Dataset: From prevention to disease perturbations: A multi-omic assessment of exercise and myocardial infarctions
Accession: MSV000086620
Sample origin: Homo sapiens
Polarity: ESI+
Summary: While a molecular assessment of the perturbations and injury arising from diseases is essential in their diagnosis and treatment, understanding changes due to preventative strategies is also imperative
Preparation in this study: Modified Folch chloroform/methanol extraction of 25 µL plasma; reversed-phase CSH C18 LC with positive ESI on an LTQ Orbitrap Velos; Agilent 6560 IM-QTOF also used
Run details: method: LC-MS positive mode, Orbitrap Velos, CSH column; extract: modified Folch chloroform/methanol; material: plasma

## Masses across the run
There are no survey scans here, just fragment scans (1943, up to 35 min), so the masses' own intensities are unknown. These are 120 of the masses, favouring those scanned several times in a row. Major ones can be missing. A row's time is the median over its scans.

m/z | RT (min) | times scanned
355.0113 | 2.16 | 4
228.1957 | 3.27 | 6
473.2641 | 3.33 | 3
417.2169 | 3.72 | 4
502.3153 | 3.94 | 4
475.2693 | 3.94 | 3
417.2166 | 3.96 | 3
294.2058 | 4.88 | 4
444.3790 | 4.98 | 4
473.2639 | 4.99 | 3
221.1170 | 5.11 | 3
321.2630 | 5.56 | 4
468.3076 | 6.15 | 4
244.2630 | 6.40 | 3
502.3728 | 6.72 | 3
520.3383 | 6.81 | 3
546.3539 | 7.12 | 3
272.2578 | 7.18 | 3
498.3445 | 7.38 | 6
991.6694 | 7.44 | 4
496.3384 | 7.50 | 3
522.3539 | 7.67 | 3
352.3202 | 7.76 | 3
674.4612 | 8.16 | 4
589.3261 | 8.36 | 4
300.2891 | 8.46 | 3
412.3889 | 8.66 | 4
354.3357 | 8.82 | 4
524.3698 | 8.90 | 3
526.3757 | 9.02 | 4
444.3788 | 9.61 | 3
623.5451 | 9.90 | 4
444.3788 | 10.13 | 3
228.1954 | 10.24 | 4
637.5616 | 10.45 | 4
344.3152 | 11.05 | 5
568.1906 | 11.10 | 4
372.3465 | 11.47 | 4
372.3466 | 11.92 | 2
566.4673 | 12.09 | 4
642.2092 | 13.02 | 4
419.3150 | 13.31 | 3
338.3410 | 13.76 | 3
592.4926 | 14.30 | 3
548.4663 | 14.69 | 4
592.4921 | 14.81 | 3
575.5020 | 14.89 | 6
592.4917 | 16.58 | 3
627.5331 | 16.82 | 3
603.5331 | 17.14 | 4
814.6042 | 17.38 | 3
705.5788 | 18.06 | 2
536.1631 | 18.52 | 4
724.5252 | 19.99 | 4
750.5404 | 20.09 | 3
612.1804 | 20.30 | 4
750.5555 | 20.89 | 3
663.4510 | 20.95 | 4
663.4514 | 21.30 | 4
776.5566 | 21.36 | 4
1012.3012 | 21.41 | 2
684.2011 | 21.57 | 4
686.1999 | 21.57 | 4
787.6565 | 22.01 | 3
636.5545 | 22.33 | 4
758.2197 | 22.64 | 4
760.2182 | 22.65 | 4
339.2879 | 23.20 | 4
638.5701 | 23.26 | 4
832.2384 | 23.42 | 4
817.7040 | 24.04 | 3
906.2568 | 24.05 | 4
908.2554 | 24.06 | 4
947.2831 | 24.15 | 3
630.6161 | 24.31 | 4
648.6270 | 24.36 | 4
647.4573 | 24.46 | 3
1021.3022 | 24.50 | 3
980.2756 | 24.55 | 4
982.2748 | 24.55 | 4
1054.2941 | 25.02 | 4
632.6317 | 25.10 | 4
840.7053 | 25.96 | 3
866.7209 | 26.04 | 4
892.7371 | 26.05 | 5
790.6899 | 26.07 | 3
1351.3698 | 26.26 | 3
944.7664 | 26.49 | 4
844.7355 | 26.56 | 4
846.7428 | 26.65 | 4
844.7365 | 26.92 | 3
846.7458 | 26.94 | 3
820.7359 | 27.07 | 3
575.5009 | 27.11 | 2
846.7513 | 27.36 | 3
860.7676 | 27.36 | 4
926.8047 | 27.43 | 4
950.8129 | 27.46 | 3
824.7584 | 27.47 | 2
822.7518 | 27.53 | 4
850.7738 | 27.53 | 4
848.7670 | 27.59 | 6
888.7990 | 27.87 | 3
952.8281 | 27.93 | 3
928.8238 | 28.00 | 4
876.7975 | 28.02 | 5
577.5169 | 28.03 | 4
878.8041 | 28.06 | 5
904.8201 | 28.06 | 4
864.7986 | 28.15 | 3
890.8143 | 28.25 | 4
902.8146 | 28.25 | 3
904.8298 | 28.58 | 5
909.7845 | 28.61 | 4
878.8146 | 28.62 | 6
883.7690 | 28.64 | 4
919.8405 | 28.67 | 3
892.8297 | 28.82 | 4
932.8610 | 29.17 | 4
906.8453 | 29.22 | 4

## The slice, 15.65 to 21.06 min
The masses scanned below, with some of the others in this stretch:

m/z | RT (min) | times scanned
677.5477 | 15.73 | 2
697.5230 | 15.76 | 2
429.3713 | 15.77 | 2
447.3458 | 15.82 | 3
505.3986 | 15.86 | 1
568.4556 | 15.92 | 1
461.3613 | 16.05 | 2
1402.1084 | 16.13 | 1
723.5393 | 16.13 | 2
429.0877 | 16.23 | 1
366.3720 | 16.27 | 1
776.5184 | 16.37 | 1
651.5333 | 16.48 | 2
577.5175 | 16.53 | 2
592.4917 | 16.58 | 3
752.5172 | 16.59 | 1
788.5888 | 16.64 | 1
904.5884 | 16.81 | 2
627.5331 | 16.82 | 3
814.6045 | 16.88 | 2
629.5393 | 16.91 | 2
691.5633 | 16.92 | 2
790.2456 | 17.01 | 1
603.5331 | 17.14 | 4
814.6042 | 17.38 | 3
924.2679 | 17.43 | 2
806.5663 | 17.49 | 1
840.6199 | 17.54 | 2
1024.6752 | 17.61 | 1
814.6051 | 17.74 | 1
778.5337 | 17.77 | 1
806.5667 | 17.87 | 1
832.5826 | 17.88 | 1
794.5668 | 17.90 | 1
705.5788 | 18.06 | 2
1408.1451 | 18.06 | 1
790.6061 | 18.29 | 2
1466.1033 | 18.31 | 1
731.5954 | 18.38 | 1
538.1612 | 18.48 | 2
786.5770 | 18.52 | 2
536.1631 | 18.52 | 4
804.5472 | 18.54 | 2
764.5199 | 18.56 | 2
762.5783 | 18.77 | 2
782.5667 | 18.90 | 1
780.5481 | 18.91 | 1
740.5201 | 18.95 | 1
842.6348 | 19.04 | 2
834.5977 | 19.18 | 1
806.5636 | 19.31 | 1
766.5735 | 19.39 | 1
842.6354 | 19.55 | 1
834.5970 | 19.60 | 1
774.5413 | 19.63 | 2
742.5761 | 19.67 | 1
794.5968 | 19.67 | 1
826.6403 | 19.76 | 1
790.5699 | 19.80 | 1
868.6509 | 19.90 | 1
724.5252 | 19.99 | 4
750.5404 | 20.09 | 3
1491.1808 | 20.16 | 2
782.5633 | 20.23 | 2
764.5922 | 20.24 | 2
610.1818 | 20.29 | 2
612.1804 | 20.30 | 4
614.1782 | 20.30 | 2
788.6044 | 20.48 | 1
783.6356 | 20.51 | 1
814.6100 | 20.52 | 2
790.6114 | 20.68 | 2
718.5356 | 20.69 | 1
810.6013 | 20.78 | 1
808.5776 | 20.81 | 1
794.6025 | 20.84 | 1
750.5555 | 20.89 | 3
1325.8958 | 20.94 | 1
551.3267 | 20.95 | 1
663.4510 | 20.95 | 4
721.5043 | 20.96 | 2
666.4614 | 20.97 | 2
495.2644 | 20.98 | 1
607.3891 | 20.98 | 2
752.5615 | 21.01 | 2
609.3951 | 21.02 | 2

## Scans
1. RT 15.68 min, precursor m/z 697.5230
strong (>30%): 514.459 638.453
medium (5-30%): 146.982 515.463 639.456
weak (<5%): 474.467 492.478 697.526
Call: Lipid SM 32:1;O2 (C37H75N2O6P, [M+Na]+); chains and positions are not fixed. Estimated probability 0.96.
Peak formulas, by exact mass: 146.982: C2H5NaO4P+; 638.453: C34H66NNaO6P+ loss of C3H9N; 697.526: precursor

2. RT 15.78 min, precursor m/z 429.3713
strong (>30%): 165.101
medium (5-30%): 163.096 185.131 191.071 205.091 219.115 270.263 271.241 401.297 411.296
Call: Composition C29H49O2+; not identified further. This scan alone may not settle the call. Some main peaks are unassigned, so the spectrum may be mixed.

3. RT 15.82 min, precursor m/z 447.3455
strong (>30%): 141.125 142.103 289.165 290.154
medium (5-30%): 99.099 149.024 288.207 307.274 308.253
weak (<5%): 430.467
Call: Best ion formula, uncertain: C28H47O4+. This scan alone may not settle the call. Some main peaks are unassigned, so the spectrum may be mixed.

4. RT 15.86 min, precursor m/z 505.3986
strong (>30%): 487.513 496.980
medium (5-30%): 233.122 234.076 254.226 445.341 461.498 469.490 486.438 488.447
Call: Reads as siloxane background ion. This scan alone may not settle the call. Estimated probability 0.93.

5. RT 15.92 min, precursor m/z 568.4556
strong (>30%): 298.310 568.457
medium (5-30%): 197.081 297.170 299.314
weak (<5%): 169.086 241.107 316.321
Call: Level 4: C33H61NO6 | [M+H]+.
Peak formulas, by exact mass: 197.081: C10H13O4+; 297.170: C16H25O5+; 298.310: C19H40NO+; 568.457: precursor

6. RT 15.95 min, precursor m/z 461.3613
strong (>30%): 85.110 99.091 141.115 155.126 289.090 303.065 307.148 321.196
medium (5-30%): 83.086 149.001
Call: Composition C29H49O4+; not identified further. This scan alone may not settle the call. Some main peaks are unassigned, so the spectrum may be mixed.

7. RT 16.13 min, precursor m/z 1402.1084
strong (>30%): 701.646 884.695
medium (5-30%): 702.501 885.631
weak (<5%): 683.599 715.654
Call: Best ion formula, uncertain: C78H155N4O12P2+. Another ion of the same compound would help confirm this. Some main peaks are unassigned, so the spectrum may be mixed.

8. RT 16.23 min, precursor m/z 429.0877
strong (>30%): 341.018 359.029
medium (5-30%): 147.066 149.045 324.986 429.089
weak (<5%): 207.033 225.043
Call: Reads as siloxane background ion. Estimated probability 0.95.

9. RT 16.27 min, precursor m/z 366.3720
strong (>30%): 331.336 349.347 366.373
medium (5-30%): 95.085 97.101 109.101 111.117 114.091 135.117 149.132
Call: Ion C24H48NO+, likely [M+H]+ of C24H47NO; structure open. Estimated probability 0.98. Class: Fatty Acyls.
Peak formulas, by exact mass: 95.085: C7H11+; 97.101: C7H13+; 109.101: C8H13+; 111.117: C8H15+; 114.091: C6H12NO+; 135.117: C10H15+; 149.132: C11H17+; 331.336: C24H43+ loss of H2O + NH3; 349.347: C24H45O+ loss of NH3; 366.373: precursor

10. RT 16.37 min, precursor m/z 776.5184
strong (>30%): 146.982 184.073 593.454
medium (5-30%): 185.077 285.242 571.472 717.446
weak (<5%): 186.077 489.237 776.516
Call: Tentatively the lipid PC 34:4 (C42H76NO8P, [M+Na]+). Estimated probability 0.53.
Peak formulas, by exact mass: 146.982: C2H5NaO4P+; 285.242: C17H33O3+; 571.472: C37H63O4+; 717.446: C39H67NaO8P+ loss of C3H9N; 776.516: precursor

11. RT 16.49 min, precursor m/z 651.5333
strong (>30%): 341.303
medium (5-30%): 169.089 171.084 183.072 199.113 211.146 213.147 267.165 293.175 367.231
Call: Ion C43H71O4+, likely [M+H-H2O]+ of C43H72O5; structure open. Estimated probability 0.88. Class: Glycerolipids. This scan alone may not settle the call.
Peak formulas, by exact mass: 293.175: C17H25O4+; 341.303: C21H41O3+

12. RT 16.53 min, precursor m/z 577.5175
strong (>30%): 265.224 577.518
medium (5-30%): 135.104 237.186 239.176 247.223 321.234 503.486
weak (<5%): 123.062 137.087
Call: Composition C37H69O4+; not identified further. This scan alone may not settle the call.

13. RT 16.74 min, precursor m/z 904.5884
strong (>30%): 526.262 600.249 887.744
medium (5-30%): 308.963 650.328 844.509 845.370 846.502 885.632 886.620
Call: Best ion formula, uncertain: C47H87NO13P+. Some main peaks are unassigned, so the spectrum may be mixed.

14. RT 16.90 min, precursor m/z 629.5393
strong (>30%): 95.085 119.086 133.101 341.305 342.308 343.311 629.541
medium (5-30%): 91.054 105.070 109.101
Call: By mass alone: 133.101 C10H13+, 119.086 C9H11+, 109.101 C8H13+, 105.070 C8H9+, 95.085 C7H11+, 91.054 C7H7+.

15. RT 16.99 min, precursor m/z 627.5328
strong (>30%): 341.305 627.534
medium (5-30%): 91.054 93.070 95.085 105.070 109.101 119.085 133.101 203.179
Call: Best ion formula, uncertain: C41H71O4+.
Peak formulas, by exact mass: 91.054: C7H7+; 93.070: C7H9+; 95.085: C7H11+; 105.070: C8H9+; 109.101: C8H13+; 119.085: C9H11+; 133.101: C10H13+; 203.179: C15H23+; 341.305: C21H41O3+; 627.534: precursor

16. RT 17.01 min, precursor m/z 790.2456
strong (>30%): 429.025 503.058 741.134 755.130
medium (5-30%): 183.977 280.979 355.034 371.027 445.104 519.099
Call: Reads as siloxane background ion. This scan alone may not settle the call. Estimated probability 0.93.

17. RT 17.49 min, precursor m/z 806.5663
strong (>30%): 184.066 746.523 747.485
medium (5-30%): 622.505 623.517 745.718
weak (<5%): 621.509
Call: Best ion formula, uncertain: C46H81NO8P+. This scan alone may not settle the call.

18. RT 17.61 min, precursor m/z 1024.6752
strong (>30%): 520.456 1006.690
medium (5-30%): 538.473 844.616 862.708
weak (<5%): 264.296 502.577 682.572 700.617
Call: Best ion formula, uncertain: C52H98NO18+. Some main peaks are unassigned, so the spectrum may be mixed.

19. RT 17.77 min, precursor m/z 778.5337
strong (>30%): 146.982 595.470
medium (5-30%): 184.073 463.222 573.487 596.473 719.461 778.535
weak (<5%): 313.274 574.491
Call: Best ion formula, uncertain: C42H78NNaO8P+. Estimated probability 0.51. Class: Glycerophospholipids.
Peak formulas, by exact mass: 146.982: C2H5NaO4P+; 313.274: C19H37O3+; 463.222: C23H37NaO6P+; 573.487: C37H65O4+; 719.461: C39H69NaO8P+ loss of C3H9N; 778.535: precursor

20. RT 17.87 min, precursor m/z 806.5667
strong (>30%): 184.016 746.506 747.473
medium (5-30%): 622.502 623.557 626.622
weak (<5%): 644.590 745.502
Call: Tentatively the lipid PC 38:6 (C46H80NO8P, [M+H]+). This scan alone may not settle the call. Estimated probability 0.68.
Peak formulas, by exact mass: 184.016: C7H7NO3P+; 626.622: C43H80NO+

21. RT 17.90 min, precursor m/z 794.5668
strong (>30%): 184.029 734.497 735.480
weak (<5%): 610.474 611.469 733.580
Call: Best ion formula, uncertain: C45H81NO8P+. This scan alone may not settle the call. Estimated probability 0.70.
Peak formulas, by exact mass: 184.029: C8H9O3P+•

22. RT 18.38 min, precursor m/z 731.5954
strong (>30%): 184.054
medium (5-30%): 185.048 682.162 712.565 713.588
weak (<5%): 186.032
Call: Best ion formula, uncertain: C41H82N2O6P+. The selected precursor is its M+2 isotope peak.

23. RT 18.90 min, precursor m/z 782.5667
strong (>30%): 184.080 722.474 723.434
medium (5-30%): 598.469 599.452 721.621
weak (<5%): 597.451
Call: Best ion formula, uncertain: C44H81NO8P+. Some main peaks are unassigned, so the spectrum may be mixed.

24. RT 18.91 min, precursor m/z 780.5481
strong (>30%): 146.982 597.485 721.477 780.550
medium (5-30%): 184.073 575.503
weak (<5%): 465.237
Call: Ion C42H80NNaO8P+, likely [M+Na]+ of C42H80NO8P; structure open. Estimated probability 0.83. Class: Glycerophospholipids.
Peak formulas, by exact mass: 146.982: C2H5NaO4P+; 575.503: C37H67O4+; 721.477: C39H71NaO8P+ loss of C3H9N; 780.550: precursor

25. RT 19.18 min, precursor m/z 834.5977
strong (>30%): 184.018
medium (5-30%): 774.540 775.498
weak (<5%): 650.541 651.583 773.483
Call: Best ion formula, uncertain: C48H85NO8P+. This scan alone may not settle the call. Some main peaks are unassigned, so the spectrum may be mixed.

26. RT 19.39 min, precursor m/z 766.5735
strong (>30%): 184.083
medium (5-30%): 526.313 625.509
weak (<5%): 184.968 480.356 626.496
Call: Best ion formula, uncertain: C44H81NO7P+. This scan alone may not settle the call.

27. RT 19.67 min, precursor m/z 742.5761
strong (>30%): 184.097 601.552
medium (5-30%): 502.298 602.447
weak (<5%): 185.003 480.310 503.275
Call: Tentatively the lipid PC O-34:3 (C42H80NO7P, [M+H]+). This scan alone may not settle the call. Estimated probability 0.57.
Peak formulas, by exact mass: 184.097: C9H14NO3+

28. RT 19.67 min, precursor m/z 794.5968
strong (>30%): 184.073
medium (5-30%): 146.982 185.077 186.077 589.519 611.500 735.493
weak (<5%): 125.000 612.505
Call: Tentatively the lipid PC O-38:6 (C46H82NO7P, [M+H]+). The selected precursor is its M+2 isotope peak. Estimated probability 0.56.

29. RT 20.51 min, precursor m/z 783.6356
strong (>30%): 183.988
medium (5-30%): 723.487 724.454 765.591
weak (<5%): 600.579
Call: Composition C45H88N2O6P+; not identified further. This scan alone may not settle the call.

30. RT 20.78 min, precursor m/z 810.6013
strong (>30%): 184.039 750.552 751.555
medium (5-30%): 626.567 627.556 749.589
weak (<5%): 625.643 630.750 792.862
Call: Ion C46H85NO8P+, likely [M+H]+ of C46H84NO8P; structure open. This scan alone may not settle the call. Estimated probability 0.79.
Peak formulas, by exact mass: 184.039: C11H6NO2+; 626.567: C45H72N+; 750.552: C44H79O7P+•

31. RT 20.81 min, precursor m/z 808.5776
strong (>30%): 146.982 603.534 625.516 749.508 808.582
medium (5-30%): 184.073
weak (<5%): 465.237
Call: Best ion formula, uncertain: C44H84NNaO8P+. Estimated probability 0.64. Class: Glycerophospholipids.
Peak formulas, by exact mass: 146.982: C2H5NaO4P+; 749.508: C41H75NaO8P+ loss of C3H9N; 808.582: precursor

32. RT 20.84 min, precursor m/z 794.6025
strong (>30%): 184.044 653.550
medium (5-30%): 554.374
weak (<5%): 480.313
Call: Composition C46H85NO7P+; not identified further. This scan alone may not settle the call.

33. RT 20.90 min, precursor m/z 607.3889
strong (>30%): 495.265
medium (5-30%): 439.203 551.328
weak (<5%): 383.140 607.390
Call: Ion C38H56O4P+, likely [M+H]+ of C38H55O4P; structure open. Estimated probability 0.88. Class: Organic phosphoric acids and derivatives.
Peak formulas, by exact mass: 439.203: C26H32O4P+; 495.265: C30H40O4P+; 551.328: C34H48O4P+ loss of C4H8; 607.390: precursor
Structure candidates for C38H55O4P [M+H]+, most likely first: CC(C)(C)c1ccc(OP(=O)(Oc2ccc(C(C)(C)C)cc2C(C)(C)C)Oc2ccc(C(C)(C)C)cc2C(C)(C)C)cc1 (in silico) (0.16); (2-tert-butylphenyl) bis(2,4-ditert-butylphenyl) phosphate, CC(C)(C)c1ccc(OP(=O)(Oc2ccccc2C(C)(C)C)Oc2ccc(C(C)(C)C)cc2C(C)(C)C)c(C(C)(C)C)c1 (0.04); other (0.80)

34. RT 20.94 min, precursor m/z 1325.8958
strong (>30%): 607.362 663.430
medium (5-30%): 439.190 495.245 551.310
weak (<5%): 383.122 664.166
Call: Best ion formula, uncertain: C84H127O8P2+. Another ion of the same compound would help confirm this. Some main peaks are unassigned, so the spectrum may be mixed.

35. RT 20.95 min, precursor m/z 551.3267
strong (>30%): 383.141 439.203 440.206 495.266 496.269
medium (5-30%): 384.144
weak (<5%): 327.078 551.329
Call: Ion C34H48O4P+, likely [M+H]+ of C34H47O4P; structure open. This scan alone may not settle the call. Estimated probability 0.70.
Peak formulas, by exact mass: 327.078: C18H16O4P+; 383.141: C22H24O4P+; 439.203: C26H32O4P+; 495.266: C30H40O4P+ loss of C4H8; 551.329: precursor
Structure candidates for C34H47O4P [M+H]+, most likely first: bis(2,4-ditert-butylphenyl) phenyl phosphate, CC(C)(C)c1ccc(OP(=O)(Oc2ccccc2)Oc2ccc(C(C)(C)C)cc2C(C)(C)C)c(C(C)(C)C)c1 (0.17); other (0.83)

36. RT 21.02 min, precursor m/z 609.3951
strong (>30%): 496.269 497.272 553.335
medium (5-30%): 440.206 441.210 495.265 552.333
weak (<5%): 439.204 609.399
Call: Best ion formula, uncertain: C38H56O4P+. The selected precursor is its M+2 isotope peak.

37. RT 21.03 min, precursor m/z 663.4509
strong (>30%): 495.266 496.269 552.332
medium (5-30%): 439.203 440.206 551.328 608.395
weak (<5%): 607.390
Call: [M+H]+ of C42H63O4P, probably Tris(2,4-di-tert-butylphenyl)phosphate, CC(C)(C)c1ccc(OP(=O)(Oc2ccc(C(C)(C)C)cc2C(C)(C)C)Oc2ccc(C(C)(C)C)cc2C(C)(C)C)c(C(C)(C)C)c1.

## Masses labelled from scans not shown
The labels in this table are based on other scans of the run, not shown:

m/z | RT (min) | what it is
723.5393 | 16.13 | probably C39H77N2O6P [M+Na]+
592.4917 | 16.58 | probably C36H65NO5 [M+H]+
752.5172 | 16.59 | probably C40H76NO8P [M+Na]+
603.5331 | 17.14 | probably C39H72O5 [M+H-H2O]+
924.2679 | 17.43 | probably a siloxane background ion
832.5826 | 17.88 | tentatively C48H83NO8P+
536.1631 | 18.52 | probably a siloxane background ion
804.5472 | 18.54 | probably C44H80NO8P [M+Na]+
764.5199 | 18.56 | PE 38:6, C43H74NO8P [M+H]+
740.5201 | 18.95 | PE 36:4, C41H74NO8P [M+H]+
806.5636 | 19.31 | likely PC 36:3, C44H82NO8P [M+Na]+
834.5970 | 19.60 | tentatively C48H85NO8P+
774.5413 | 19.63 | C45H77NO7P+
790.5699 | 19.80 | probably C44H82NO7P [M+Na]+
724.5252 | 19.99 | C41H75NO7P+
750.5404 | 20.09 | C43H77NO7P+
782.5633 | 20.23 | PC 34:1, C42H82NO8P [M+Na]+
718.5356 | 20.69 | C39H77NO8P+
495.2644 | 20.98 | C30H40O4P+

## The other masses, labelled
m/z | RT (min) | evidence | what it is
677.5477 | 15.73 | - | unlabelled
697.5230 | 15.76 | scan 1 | SM 32:1;O2, C37H75N2O6P [M+Na]+
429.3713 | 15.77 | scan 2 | probably C29H49O2+ (the spectrum may be mixed)
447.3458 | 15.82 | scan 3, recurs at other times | tentatively C28H47O4+ (the spectrum may be mixed) (perhaps background, or a peak's tail)
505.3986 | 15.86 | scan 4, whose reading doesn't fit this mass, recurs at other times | unlabelled (perhaps background, or a peak's tail)
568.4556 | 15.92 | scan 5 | probably C33H61NO6 [M+H]+
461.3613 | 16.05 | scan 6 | probably C29H49O4+ (the spectrum may be mixed)
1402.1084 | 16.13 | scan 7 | tentatively C78H155N4O12P2+ (the spectrum may be mixed)
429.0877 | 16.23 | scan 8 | probably a siloxane background ion
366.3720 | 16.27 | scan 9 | probably C24H47NO [M+H]+
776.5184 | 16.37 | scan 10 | tentatively PC 34:4, C42H76NO8P [M+Na]+
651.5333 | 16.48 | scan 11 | probably C43H72O5 [M+H-H2O]+
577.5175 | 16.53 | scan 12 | probably C37H69O4+
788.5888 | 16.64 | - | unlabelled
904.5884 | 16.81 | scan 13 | tentatively C47H87NO13P+ (the spectrum may be mixed)
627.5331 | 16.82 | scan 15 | tentatively C41H71O4+
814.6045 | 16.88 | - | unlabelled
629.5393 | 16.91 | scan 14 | unlabelled
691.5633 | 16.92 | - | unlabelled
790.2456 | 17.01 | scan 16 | probably a siloxane background ion
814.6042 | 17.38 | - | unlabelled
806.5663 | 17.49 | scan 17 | tentatively C46H81NO8P+
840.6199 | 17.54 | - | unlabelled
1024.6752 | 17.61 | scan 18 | tentatively C52H98NO18+ (the spectrum may be mixed)
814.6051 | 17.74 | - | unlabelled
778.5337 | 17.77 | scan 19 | tentatively C42H78NNaO8P+
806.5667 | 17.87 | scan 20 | tentatively PC 38:6, C46H80NO8P [M+H]+
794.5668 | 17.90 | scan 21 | tentatively C45H81NO8P+
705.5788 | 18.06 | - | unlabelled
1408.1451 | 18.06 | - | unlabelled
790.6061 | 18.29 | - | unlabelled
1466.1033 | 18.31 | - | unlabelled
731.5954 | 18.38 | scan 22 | perhaps an isotope peak of C41H82N2O6P+
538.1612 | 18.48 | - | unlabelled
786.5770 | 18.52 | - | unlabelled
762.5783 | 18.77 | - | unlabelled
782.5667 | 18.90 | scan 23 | tentatively C44H81NO8P+ (the spectrum may be mixed)
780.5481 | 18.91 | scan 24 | probably C42H80NO8P [M+Na]+
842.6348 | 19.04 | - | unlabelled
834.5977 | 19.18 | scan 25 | tentatively C48H85NO8P+ (the spectrum may be mixed)
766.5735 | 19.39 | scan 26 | tentatively C44H81NO7P+
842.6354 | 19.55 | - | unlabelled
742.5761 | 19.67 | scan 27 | tentatively PC O-34:3, C42H80NO7P [M+H]+
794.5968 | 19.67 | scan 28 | perhaps an isotope peak of C46H83NO7P+
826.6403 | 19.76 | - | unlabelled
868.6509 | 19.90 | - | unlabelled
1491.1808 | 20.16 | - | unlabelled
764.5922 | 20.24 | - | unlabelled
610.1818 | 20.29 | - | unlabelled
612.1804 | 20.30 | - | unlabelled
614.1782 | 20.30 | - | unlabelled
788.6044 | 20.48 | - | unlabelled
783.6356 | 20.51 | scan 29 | probably C45H88N2O6P+
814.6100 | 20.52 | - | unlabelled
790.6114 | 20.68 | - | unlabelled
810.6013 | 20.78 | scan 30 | probably C46H84NO8P [M+H]+
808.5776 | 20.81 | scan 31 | tentatively C44H84NNaO8P+
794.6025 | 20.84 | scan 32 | probably C46H85NO7P+
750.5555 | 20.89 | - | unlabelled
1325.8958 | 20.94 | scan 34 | tentatively C84H127O8P2+ (the spectrum may be mixed)
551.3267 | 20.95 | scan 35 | probably C34H47O4P [M+H]+
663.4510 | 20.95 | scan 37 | likely Tris(2,4-di-tert-butylphenyl)phosphate, C42H63O4P [M+H]+, usually a lab contaminant
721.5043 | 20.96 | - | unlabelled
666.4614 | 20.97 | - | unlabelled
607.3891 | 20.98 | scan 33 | probably C38H55O4P [M+H]+
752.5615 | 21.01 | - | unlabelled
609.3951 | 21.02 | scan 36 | perhaps an isotope peak of C38H56O4P+